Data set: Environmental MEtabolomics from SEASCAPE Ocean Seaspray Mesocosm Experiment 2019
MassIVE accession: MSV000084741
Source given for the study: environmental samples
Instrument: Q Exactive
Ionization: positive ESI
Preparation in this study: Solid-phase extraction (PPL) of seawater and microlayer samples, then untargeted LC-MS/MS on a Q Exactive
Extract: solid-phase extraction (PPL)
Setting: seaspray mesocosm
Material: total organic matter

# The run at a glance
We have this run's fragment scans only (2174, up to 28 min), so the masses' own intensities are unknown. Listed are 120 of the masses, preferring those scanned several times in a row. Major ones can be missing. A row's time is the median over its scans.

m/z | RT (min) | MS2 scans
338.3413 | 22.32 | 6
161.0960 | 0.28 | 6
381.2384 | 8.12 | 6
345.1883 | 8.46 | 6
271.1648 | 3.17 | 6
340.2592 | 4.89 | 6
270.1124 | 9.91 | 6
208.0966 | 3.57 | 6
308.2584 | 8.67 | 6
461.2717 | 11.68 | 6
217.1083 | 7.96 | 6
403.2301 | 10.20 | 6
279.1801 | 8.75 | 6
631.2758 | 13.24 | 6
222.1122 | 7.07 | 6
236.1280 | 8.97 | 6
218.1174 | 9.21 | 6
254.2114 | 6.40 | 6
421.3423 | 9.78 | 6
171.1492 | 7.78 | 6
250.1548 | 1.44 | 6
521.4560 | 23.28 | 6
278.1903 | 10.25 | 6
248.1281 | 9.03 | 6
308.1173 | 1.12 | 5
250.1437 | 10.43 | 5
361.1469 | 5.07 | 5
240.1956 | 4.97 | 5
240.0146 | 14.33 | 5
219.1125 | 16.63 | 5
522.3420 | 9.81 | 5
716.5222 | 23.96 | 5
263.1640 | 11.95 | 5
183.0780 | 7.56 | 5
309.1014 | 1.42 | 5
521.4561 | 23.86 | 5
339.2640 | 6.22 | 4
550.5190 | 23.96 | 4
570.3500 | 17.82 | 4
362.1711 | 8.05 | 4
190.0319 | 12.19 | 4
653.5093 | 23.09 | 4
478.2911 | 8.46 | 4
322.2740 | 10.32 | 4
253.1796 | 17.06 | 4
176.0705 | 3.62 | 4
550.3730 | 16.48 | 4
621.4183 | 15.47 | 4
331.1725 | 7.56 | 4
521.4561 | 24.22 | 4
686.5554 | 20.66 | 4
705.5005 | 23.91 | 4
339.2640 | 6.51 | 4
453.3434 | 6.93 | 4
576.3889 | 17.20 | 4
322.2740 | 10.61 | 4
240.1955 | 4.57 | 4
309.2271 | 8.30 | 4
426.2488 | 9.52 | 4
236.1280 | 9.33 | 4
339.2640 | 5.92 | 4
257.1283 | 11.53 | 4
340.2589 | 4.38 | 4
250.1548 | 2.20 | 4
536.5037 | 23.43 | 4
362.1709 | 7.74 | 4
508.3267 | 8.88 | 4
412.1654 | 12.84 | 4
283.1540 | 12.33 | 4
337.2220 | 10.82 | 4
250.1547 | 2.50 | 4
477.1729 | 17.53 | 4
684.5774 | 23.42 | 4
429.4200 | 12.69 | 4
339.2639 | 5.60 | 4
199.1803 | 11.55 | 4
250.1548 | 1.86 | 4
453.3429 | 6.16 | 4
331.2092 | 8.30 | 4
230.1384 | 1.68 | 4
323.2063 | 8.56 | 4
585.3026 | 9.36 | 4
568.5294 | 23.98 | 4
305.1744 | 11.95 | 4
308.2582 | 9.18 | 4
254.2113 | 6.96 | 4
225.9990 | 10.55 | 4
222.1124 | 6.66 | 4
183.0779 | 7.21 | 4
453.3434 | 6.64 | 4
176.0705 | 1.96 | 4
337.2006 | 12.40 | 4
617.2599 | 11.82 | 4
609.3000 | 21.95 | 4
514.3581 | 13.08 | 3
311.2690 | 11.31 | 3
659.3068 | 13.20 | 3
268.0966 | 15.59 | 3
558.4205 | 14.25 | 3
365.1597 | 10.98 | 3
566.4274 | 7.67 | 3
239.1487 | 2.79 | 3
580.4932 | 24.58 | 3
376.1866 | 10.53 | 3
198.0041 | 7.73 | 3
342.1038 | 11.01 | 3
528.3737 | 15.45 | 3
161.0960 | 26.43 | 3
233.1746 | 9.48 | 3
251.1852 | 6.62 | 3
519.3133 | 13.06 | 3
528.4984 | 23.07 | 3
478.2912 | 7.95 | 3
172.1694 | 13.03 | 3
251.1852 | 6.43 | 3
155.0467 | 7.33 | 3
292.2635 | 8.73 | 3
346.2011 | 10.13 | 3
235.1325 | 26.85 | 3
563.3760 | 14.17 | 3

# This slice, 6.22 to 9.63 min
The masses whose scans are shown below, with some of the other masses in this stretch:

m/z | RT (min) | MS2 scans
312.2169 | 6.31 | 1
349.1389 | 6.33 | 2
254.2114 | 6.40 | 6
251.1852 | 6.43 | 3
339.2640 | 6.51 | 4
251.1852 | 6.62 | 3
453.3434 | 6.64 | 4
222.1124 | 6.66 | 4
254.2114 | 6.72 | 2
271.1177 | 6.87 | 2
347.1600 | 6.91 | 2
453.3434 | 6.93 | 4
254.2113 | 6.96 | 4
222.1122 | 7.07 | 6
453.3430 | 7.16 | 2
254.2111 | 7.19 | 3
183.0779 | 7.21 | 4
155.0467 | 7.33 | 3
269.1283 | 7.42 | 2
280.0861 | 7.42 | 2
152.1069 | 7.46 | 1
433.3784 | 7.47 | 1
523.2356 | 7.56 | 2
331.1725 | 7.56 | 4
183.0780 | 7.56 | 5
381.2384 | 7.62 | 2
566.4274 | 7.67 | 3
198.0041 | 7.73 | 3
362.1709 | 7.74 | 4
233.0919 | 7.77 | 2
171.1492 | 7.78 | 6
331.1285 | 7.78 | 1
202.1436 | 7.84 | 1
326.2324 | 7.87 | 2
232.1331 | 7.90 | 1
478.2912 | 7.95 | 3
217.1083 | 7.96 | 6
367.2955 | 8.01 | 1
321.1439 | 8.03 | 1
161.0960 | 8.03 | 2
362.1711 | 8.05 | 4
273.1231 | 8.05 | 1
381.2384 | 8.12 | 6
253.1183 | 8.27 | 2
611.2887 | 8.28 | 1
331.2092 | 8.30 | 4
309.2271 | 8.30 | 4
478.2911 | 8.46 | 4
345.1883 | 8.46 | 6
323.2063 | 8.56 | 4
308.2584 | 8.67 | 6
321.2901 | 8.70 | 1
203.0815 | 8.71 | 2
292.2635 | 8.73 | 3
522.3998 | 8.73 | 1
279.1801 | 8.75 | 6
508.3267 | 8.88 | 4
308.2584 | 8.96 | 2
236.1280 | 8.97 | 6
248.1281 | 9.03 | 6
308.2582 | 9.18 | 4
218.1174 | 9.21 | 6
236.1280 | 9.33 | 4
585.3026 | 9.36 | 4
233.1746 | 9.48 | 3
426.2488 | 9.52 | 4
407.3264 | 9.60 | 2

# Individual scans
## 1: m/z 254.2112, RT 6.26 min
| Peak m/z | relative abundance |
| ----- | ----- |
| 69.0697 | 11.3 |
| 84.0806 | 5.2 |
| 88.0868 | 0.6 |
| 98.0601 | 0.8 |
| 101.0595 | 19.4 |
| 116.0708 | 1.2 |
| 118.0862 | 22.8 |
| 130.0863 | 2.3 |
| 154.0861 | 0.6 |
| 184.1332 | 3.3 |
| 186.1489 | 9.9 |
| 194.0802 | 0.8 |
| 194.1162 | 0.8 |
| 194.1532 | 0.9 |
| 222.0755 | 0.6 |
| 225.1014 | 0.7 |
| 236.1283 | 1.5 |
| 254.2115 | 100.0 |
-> Ion formula C15H28NO2+; adduct and structure open.
Assigned peaks: 254.2115 C15H28NO2+ (precursor); 186.1489 C10H20NO2+ (loss of C5H8); 184.1332 C10H18NO2+ (loss of C5H10); 130.0863 C6H12NO2+; 118.0862 C5H12NO2+; 116.0708 C5H10NO2+; 101.0595 C5H9O2+; 84.0806 C5H10N+; 69.0697 C5H9+

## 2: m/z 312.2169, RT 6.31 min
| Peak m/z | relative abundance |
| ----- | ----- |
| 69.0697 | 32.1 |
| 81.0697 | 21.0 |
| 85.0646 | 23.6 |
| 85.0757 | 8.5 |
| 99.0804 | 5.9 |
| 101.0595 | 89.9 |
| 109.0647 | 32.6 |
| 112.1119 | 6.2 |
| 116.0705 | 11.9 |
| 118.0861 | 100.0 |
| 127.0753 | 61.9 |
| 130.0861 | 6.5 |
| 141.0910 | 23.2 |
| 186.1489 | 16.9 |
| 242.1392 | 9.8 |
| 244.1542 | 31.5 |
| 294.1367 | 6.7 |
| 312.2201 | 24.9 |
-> Ion formula C17H30NO4+; adduct and structure open.
Assigned peaks: 312.2201 C17H30NO4+ (precursor); 244.1542 C12H22NO4+ (loss of C5H8); 242.1392 C12H20NO4+ (loss of C5H10); 186.1489 C10H20NO2+; 141.0910 C8H13O2+; 130.0861 C6H12NO2+; 127.0753 C7H11O2+; 118.0861 C5H12NO2+; 116.0705 C5H10NO2+; 112.1119 C7H14N+; 109.0647 C7H9O+; 101.0595 C5H9O2+; 99.0804 C6H11O+; 85.0646 C5H9O+; 81.0697 C6H9+; 69.0697 C5H9+

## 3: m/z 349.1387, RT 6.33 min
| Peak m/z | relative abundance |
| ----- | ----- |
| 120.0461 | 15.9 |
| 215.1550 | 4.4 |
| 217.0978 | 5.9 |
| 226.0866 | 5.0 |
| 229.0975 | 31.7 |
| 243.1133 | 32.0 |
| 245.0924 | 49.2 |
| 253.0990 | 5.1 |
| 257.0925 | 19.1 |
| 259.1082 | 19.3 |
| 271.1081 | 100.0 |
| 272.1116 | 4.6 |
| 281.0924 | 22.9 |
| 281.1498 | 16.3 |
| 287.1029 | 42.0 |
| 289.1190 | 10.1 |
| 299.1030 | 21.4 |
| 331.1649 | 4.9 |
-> Likely formula C17H20N2O6 ([M+H]+, ion C17H21N2O6+).
Assigned peaks: 299.1030 C16H15N2O4+; 287.1029 C15H15N2O4+ (loss of C2H6O2); 281.0924 C16H13N2O3+; 271.1081 C15H15N2O3+ (loss of C2H6O3); 259.1082 C14H15N2O3+ (loss of C3H6O3); 257.0925 C14H13N2O3+ (loss of C3H8O3); 245.0924 C13H13N2O3+; 243.1133 C14H15N2O2+; 229.0975 C13H13N2O2+; 226.0866 C14H12NO2+; 217.0978 C12H13N2O2+; 215.1550 C14H19N2+

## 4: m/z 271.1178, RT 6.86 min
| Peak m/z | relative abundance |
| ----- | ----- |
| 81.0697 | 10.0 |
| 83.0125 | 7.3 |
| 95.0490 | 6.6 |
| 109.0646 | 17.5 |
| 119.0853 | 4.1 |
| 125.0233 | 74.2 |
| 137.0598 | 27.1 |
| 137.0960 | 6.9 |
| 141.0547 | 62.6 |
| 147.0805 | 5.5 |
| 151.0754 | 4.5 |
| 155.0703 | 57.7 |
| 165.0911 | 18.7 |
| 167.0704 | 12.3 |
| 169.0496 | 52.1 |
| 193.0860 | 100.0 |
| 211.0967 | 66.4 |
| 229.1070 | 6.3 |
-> Likely formula C13H18O6 ([M+H]+, ion C13H19O6+).
Assigned peaks: 229.1070 C11H17O5+ (loss of C2H2O); 211.0967 C11H15O4+ (loss of C2H4O2); 193.0860 C11H13O3+ (loss of C2H6O3); 169.0496 C8H9O4+; 167.0704 C9H11O3+; 165.0911 C10H13O2+; 155.0703 C8H11O3+; 151.0754 C9H11O2+; 147.0805 C10H11O+; 141.0547 C7H9O3+; 137.0960 C9H13O+; 137.0598 C8H9O2+; 125.0233 C6H5O3+; 119.0853 C9H11+; 109.0646 C7H9O+; 95.0490 C6H7O+; 83.0125 C4H3O2+; 81.0697 C6H9+
Chance of each structure for C13H18O6 [M+H]+: CC(=O)OC(C)CC(O)Cc1cc(O)c(C)c(=O)o1 (in silico) 0.12; none of these 0.88

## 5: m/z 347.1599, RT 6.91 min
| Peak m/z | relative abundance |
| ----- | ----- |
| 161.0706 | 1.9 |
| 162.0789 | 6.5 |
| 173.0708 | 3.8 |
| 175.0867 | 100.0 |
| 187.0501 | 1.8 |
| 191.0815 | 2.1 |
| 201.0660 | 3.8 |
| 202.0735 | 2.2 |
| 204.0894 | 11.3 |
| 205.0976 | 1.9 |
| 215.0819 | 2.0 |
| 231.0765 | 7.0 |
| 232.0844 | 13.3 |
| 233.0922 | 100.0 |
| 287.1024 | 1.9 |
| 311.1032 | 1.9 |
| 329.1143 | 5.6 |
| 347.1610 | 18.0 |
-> Likely formula C18H22N2O5 ([M+H]+, ion C18H23N2O5+).
Assigned peaks: 347.1610 C18H23N2O5+ (precursor); 233.0922 C12H13N2O3+; 232.0844 C12H12N2O3+•; 231.0765 C12H11N2O3+; 204.0894 C11H12N2O2+•; 175.0867 C10H11N2O+

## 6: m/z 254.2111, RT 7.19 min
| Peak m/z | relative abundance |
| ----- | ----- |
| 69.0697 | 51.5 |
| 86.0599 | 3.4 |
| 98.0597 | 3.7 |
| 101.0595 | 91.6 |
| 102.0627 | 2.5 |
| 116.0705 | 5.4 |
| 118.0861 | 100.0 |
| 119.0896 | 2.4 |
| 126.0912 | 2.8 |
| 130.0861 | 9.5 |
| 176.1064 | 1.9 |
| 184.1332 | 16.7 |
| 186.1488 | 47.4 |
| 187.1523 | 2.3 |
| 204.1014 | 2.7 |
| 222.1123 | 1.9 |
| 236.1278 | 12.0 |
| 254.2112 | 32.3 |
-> Ion formula C15H28NO2+; adduct and structure open.
Assigned peaks: 254.2112 C15H28NO2+ (precursor); 186.1488 C10H20NO2+ (loss of C5H8); 184.1332 C10H18NO2+ (loss of C5H10); 130.0861 C6H12NO2+; 118.0861 C5H12NO2+; 116.0705 C5H10NO2+; 101.0595 C5H9O2+; 69.0697 C5H9+

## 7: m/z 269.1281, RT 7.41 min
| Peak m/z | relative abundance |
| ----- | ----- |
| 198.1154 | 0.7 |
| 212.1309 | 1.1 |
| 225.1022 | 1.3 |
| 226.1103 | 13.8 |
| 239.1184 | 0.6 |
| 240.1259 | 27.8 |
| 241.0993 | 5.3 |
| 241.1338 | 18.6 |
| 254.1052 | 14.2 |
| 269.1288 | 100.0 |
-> Likely formula C16H16N2O2 ([M+H]+, ion C16H17N2O2+).
Assigned peaks: 269.1288 C16H17N2O2+ (precursor); 254.1052 C15H14N2O2+•; 241.1338 C15H17N2O+ (loss of CO); 240.1259 C15H16N2O+•; 226.1103 C14H14N2O+•; 225.1022 C14H13N2O+ (loss of C2H4O)

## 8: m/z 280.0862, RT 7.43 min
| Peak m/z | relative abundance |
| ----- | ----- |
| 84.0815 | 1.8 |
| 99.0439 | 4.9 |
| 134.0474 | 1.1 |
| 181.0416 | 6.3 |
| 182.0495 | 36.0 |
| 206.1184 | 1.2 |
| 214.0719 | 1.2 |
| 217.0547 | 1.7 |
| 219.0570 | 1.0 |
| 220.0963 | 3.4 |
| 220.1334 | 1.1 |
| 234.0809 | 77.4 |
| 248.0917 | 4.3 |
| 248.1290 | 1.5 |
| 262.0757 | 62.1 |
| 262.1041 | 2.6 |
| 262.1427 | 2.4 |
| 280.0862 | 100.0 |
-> Likely formula C11H13N5O2S ([M+H]+, ion C11H14N5O2S+).
Assigned peaks: 280.0862 C11H14N5O2S+ (precursor); 262.0757 C11H12N5OS+ (loss of H2O); 234.0809 C10H12N5S+ (loss of CH2O2); 182.0495 C6H8N5S+ (loss of C5H6O2); 99.0439 C5H7O2+
Chance of each structure for C11H13N5O2S [M+H]+: CSc1nc(NCC=C(C)C(=O)O)c2[nH]cnc2n1 (in silico) 0.22; none of these 0.78

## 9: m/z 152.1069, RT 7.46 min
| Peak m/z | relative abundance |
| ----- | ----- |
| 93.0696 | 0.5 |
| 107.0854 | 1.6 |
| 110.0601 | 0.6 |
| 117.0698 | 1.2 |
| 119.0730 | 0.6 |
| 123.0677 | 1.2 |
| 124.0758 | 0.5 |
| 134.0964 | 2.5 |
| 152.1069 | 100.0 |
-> Likely formula C9H13NO ([M+H]+, ion C9H14NO+).
Assigned peaks: 152.1069 C9H14NO+ (precursor); 134.0964 C9H12N+ (loss of H2O); 124.0758 C7H10NO+ (loss of C2H4); 123.0677 C7H9NO+•; 119.0730 C8H9N+•; 117.0698 C9H9+ (loss of H2O + NH3); 110.0601 C6H8NO+ (loss of C3H6); 107.0854 C8H11+ (loss of CH3NO); 93.0696 C7H9+ (loss of C2H5NO)

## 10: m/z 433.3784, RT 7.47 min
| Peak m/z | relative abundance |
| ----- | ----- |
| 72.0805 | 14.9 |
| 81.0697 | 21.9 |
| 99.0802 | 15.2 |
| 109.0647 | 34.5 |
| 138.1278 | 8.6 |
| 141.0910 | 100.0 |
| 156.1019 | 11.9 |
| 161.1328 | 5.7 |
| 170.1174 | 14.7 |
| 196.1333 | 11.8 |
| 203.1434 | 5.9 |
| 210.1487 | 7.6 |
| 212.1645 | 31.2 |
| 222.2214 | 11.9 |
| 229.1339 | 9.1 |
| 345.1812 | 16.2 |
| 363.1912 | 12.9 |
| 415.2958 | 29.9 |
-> Tentative composition C27H49N2O2+.
Assigned peaks: 222.2214 C15H28N+; 212.1645 C12H22NO2+; 210.1487 C12H20NO2+; 203.1434 C14H19O+; 196.1333 C11H18NO2+; 170.1174 C9H16NO2+; 161.1328 C12H17+; 156.1019 C8H14NO2+; 141.0910 C8H13O2+; 138.1278 C9H16N+; 109.0647 C7H9O+; 99.0802 C6H11O+; 81.0697 C6H9+; 72.0805 C4H10N+

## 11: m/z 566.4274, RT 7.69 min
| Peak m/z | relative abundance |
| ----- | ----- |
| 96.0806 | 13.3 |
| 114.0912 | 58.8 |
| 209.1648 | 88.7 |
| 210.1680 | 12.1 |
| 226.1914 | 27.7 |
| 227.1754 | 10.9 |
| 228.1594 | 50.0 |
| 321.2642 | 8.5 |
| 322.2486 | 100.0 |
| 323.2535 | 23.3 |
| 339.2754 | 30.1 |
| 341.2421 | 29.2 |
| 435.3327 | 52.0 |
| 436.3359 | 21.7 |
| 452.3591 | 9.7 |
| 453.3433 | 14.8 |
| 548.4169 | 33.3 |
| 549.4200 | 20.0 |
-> Tentative composition C30H56N5O5+.
Assigned peaks: 548.4169 C30H54N5O4+ (loss of H2O); 453.3433 C24H45N4O4+; 452.3591 C24H46N5O3+; 435.3327 C24H43N4O3+; 339.2754 C18H35N4O2+; 322.2486 C18H32N3O2+; 228.1594 C12H22NO3+; 227.1754 C12H23N2O2+; 226.1914 C12H24N3O+; 209.1648 C12H21N2O+; 114.0912 C6H12NO+; 96.0806 C6H10N+
Chance of each structure for C30H55N5O5 [M+H]+: O=C1CCCCCNC(=O)CCCCCNC(=O)CCCCCNC(=O)CCCCCNC(=O)CCCCCN1 0.11; N#CCCCCCNC(=O)CCCCCNC(=O)CCCCCNC(=O)CCCCCNC(=O)CCCCCO (in silico) 0.07; none of these 0.82

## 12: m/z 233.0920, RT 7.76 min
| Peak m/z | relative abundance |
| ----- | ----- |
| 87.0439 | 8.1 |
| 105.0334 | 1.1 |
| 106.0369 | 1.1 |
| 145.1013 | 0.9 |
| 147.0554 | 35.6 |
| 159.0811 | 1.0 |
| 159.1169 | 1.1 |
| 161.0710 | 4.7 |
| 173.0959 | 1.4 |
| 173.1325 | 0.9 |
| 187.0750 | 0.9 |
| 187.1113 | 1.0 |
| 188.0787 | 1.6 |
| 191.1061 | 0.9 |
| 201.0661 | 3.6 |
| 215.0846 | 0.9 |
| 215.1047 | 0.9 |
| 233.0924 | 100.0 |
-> Likely formula C12H12N2O3 ([M+H]+, ion C12H13N2O3+).
Assigned peaks: 233.0924 C12H13N2O3+ (precursor); 201.0661 C11H9N2O2+ (loss of CH4O); 161.0710 C9H9N2O+ (loss of C3H4O2); 147.0554 C8H7N2O+ (loss of C4H6O2); 87.0439 C4H7O2+
Chance of each structure for C12H12N2O3 [M+H]+: methyl 3-(4-oxoquinazolin-3-yl)propanoate, COC(=O)CCn1cnc2ccccc2c1=O 0.23; none of these 0.77

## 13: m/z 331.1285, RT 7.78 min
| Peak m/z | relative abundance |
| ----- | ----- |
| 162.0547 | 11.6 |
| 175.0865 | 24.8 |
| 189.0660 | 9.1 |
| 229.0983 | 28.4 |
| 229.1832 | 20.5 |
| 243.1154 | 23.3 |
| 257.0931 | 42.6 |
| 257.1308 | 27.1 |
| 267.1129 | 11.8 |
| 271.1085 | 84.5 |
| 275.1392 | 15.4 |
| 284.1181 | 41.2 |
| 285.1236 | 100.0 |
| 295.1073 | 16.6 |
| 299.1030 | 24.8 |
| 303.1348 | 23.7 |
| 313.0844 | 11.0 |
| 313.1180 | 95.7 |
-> Ion formula C17H19N2O5+; adduct and structure open.

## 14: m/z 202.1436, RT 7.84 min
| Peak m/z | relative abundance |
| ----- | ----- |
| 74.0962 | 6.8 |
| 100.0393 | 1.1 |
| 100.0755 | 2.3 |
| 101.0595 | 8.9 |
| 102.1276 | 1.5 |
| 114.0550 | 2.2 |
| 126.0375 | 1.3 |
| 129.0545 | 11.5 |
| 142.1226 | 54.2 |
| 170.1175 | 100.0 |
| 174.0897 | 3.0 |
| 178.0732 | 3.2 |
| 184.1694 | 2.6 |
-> Likely formula C10H19NO3 ([M+H]+, ion C10H20NO3+). Class: Fatty Acyls.
Assigned peaks: 170.1175 C9H16NO2+ (loss of CH4O); 142.1226 C8H16NO+ (loss of C2H4O2); 129.0545 C6H9O3+ (loss of C4H11N); 101.0595 C5H9O2+; 74.0962 C4H12N+
Chance of each structure for C10H19NO3 [M+H]+: CCCCNC(=O)CCCC(=O)OC (in silico) 0.06; COC(=O)CCCC(=O)NCC(C)C (in silico) 0.05; none of these 0.89

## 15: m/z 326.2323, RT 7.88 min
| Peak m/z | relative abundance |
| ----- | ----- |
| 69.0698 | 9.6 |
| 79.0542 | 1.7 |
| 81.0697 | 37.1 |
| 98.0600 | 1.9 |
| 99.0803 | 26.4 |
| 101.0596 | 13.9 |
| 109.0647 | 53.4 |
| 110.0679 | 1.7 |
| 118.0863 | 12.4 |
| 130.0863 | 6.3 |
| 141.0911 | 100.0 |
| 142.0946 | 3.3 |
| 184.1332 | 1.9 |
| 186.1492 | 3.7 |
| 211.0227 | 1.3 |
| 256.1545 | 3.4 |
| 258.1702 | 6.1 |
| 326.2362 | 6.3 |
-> Ion formula C18H32NO4+; adduct and structure open.
Assigned peaks: 258.1702 C13H24NO4+ (loss of C5H8); 141.0911 C8H13O2+; 130.0863 C6H12NO2+; 118.0863 C5H12NO2+; 109.0647 C7H9O+; 101.0596 C5H9O2+; 99.0803 C6H11O+; 81.0697 C6H9+; 69.0698 C5H9+

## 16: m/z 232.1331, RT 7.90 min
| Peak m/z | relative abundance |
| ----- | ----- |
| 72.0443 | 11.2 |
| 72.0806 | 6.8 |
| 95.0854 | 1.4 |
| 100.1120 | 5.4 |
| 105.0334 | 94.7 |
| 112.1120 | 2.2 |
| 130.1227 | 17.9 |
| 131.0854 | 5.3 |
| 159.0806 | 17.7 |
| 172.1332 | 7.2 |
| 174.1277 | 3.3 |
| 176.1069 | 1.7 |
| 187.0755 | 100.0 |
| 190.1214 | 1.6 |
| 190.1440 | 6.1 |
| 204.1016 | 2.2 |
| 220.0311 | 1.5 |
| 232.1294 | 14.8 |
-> Ion formula C14H18NO2+; adduct and structure open.
Assigned peaks: 187.0755 C12H11O2+ (loss of C2H7N); 159.0806 C11H11O+ (loss of C3H7NO); 131.0854 C10H11+; 105.0334 C7H5O+; 100.1120 C6H14N+; 72.0806 C4H10N+; 72.0443 C3H6NO+

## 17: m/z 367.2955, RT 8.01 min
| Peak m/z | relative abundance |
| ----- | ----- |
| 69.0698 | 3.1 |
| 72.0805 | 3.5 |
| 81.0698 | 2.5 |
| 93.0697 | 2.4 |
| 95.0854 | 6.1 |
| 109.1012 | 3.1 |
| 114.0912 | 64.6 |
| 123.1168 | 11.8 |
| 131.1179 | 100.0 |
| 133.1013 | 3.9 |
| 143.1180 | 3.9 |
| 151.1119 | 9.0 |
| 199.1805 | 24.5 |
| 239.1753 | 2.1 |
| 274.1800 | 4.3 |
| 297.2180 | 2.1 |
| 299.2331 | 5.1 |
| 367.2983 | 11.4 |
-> Tentative composition C21H39N2O3+.
Assigned peaks: 367.2983 C21H39N2O3+ (precursor); 299.2331 C16H31N2O3+ (loss of C5H8); 199.1805 C11H23N2O+; 151.1119 C10H15O+; 131.1179 C6H15N2O+; 123.1168 C9H15+; 114.0912 C6H12NO+; 95.0854 C7H11+

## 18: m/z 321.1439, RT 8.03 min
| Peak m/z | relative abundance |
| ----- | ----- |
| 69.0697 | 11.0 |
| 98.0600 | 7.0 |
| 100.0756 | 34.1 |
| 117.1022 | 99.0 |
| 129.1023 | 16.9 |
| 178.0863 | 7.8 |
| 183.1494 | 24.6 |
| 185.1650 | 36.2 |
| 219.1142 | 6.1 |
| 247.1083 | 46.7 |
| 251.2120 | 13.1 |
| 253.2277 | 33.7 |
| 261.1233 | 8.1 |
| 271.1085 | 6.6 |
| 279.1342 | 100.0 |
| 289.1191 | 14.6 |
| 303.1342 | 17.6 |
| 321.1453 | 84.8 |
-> Tentative composition C16H21N2O5+.
Assigned peaks: 321.1453 C16H21N2O5+ (precursor); 303.1342 C16H19N2O4+ (loss of H2O); 279.1342 C14H19N2O4+ (loss of C2H2O); 261.1233 C14H17N2O3+ (loss of C2H4O2); 247.1083 C13H15N2O3+ (loss of C3H6O2); 178.0863 C10H12NO2+; 129.1023 C6H13N2O+; 117.1022 C5H13N2O+; 100.0756 C5H10NO+; 98.0600 C5H8NO+; 69.0697 C5H9+

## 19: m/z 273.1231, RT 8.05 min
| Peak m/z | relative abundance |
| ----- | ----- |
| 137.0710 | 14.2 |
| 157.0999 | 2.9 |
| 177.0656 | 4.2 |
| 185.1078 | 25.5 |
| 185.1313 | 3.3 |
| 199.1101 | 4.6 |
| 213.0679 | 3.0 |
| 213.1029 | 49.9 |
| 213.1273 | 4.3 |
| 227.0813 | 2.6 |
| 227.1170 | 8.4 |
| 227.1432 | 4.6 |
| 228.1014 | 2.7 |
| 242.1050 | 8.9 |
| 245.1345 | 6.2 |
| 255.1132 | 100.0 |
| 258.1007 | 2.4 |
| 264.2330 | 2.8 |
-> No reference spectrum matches. Formula: undetermined. Losses from the precursor: H2O to 255.1132, C2H4O2 to 213.1029. Low-mass fragments fit 137.0710 C7H9N2O+.

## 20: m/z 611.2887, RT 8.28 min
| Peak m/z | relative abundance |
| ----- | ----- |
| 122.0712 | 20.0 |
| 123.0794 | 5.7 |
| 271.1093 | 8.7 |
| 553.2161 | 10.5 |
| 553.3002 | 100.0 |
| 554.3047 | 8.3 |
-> Ion formula C25H48NaO15+; adduct and structure open. This ion alone may not settle the call.

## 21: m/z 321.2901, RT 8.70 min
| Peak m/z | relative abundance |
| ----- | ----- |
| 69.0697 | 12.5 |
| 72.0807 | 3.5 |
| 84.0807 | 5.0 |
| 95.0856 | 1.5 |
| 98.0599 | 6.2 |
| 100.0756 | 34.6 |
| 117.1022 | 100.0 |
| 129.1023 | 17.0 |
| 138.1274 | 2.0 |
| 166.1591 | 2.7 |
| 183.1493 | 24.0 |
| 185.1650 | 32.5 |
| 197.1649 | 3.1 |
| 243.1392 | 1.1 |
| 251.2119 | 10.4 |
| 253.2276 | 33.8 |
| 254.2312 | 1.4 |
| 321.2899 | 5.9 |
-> Tentative composition C20H37N2O+.
Assigned peaks: 321.2899 C20H37N2O+ (precursor); 253.2276 C15H29N2O+ (loss of C5H8); 251.2119 C15H27N2O+ (loss of C5H10); 185.1650 C10H21N2O+; 183.1493 C10H19N2O+; 129.1023 C6H13N2O+; 117.1022 C5H13N2O+; 100.0756 C5H10NO+; 98.0599 C5H8NO+; 84.0807 C5H10N+; 69.0697 C5H9+

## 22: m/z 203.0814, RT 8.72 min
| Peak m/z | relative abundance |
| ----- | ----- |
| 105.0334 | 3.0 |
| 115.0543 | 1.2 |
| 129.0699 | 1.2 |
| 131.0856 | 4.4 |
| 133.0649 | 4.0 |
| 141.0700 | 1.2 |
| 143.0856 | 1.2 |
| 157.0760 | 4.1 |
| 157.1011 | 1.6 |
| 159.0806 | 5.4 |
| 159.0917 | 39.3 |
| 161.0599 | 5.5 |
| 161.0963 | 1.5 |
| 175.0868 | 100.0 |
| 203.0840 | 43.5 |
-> Ion formula C11H11N2O2+; adduct and structure open.
Assigned peaks: 175.0868 C10H11N2O+ (loss of CO); 161.0599 C10H9O2+ (loss of CH2N2); 159.0917 C10H11N2+ (loss of CO2); 157.0760 C10H9N2+ (loss of CH2O2); 133.0649 C9H9O+ (loss of C2H2N2O); 131.0856 C10H11+ (loss of CN2O2)

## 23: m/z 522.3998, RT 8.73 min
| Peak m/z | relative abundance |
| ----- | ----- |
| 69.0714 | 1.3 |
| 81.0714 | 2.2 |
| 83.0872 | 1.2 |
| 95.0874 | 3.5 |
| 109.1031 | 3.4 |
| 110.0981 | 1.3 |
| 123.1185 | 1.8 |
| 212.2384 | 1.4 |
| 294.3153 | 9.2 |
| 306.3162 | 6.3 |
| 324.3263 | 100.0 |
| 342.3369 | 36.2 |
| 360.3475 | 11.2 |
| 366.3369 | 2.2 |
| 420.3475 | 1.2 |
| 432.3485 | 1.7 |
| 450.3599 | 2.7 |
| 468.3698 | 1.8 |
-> Likely formula C27H55NO8 ([M+H]+, ion C27H56NO8+).
Assigned peaks: 360.3475 C21H46NO3+; 342.3369 C21H44NO2+; 324.3263 C21H42NO+; 294.3153 C20H40N+

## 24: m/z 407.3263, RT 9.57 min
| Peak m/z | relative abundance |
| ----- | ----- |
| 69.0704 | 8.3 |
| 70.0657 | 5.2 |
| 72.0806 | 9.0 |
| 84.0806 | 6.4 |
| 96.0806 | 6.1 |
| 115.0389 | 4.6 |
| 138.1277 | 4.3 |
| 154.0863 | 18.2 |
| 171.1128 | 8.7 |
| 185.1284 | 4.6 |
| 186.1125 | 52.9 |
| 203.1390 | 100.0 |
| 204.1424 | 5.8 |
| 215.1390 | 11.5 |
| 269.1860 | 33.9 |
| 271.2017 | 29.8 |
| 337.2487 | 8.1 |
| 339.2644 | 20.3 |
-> Tentative composition C24H43N2O3+.
Assigned peaks: 339.2644 C19H35N2O3+ (loss of C5H8); 337.2487 C19H33N2O3+ (loss of C5H10); 271.2017 C14H27N2O3+; 269.1860 C14H25N2O3+; 215.1390 C10H19N2O3+; 203.1390 C9H19N2O3+; 186.1125 C9H16NO3+; 185.1284 C9H17N2O2+; 171.1128 C8H15N2O2+; 154.0863 C8H12NO2+; 138.1277 C9H16N+; 115.0389 C5H7O3+; 96.0806 C6H10N+; 84.0806 C5H10N+; 72.0806 C4H10N+; 70.0657 C4H8N+; 69.0704 C5H9+

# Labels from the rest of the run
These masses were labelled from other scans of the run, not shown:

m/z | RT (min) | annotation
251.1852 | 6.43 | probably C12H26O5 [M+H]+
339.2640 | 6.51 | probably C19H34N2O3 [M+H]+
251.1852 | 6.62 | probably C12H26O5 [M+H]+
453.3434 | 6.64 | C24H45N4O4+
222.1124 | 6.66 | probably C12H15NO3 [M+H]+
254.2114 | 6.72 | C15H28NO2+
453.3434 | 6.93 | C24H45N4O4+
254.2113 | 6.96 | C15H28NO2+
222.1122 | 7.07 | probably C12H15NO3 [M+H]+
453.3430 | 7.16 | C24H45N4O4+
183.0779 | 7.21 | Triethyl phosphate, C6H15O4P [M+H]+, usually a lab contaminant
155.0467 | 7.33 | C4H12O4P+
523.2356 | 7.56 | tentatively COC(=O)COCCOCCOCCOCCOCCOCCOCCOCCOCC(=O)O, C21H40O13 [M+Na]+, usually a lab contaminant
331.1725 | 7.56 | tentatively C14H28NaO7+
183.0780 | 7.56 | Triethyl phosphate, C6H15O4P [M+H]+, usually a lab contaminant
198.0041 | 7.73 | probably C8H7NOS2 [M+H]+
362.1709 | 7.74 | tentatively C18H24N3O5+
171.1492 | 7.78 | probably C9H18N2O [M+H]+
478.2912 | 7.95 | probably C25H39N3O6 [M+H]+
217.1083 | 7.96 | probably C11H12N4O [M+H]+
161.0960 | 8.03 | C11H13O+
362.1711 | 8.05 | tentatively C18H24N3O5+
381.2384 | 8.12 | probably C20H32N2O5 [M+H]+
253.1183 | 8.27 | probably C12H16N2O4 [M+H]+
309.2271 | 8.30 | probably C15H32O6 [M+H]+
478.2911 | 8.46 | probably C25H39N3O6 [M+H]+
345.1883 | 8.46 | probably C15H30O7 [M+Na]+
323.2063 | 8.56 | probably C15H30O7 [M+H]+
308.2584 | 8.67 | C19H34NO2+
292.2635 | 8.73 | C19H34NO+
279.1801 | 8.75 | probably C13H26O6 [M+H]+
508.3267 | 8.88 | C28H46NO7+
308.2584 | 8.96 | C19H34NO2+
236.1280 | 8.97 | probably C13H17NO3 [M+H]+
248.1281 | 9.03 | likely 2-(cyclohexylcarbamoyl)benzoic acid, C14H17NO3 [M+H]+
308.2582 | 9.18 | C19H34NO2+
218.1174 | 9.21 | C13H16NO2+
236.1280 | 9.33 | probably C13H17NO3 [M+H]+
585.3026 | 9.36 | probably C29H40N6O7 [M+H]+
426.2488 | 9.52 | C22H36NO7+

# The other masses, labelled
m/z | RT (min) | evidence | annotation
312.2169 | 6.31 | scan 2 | C17H30NO4+
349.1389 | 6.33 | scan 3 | probably C17H20N2O6 [M+H]+
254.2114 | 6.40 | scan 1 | C15H28NO2+
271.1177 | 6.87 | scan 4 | probably C13H18O6 [M+H]+
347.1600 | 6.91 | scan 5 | probably C18H22N2O5 [M+H]+
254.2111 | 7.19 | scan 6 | C15H28NO2+
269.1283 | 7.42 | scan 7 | probably C16H16N2O2 [M+H]+
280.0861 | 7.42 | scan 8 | probably C11H13N5O2S [M+H]+
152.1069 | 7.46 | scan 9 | probably C9H13NO [M+H]+
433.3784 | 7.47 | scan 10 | tentatively C27H49N2O2+
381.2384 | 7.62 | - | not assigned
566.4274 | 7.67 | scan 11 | tentatively C30H56N5O5+
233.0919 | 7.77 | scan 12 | probably C12H12N2O3 [M+H]+
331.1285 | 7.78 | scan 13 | probably C17H19N2O5+
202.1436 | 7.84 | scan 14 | probably C10H19NO3 [M+H]+
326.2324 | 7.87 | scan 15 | C18H32NO4+
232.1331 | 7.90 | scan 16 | C14H18NO2+
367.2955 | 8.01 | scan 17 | tentatively C21H39N2O3+
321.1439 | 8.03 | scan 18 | tentatively C16H21N2O5+
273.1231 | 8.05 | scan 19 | not assigned
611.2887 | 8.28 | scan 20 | probably C25H48NaO15+
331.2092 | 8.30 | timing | probably [M+Na]+ of the molecule that gives 309.2271 (C15H32O6)
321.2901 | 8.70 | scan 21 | tentatively C20H37N2O+
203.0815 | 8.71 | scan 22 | C11H11N2O2+
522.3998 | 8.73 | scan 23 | probably C27H55NO8 [M+H]+
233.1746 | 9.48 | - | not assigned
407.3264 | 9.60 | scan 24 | tentatively C24H43N2O3+

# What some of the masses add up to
- At 8.30 min, 2 masses probably come from one molecule, C15H32O6: 309.2271 [M+H]+ and 331.2092 [M+Na]+.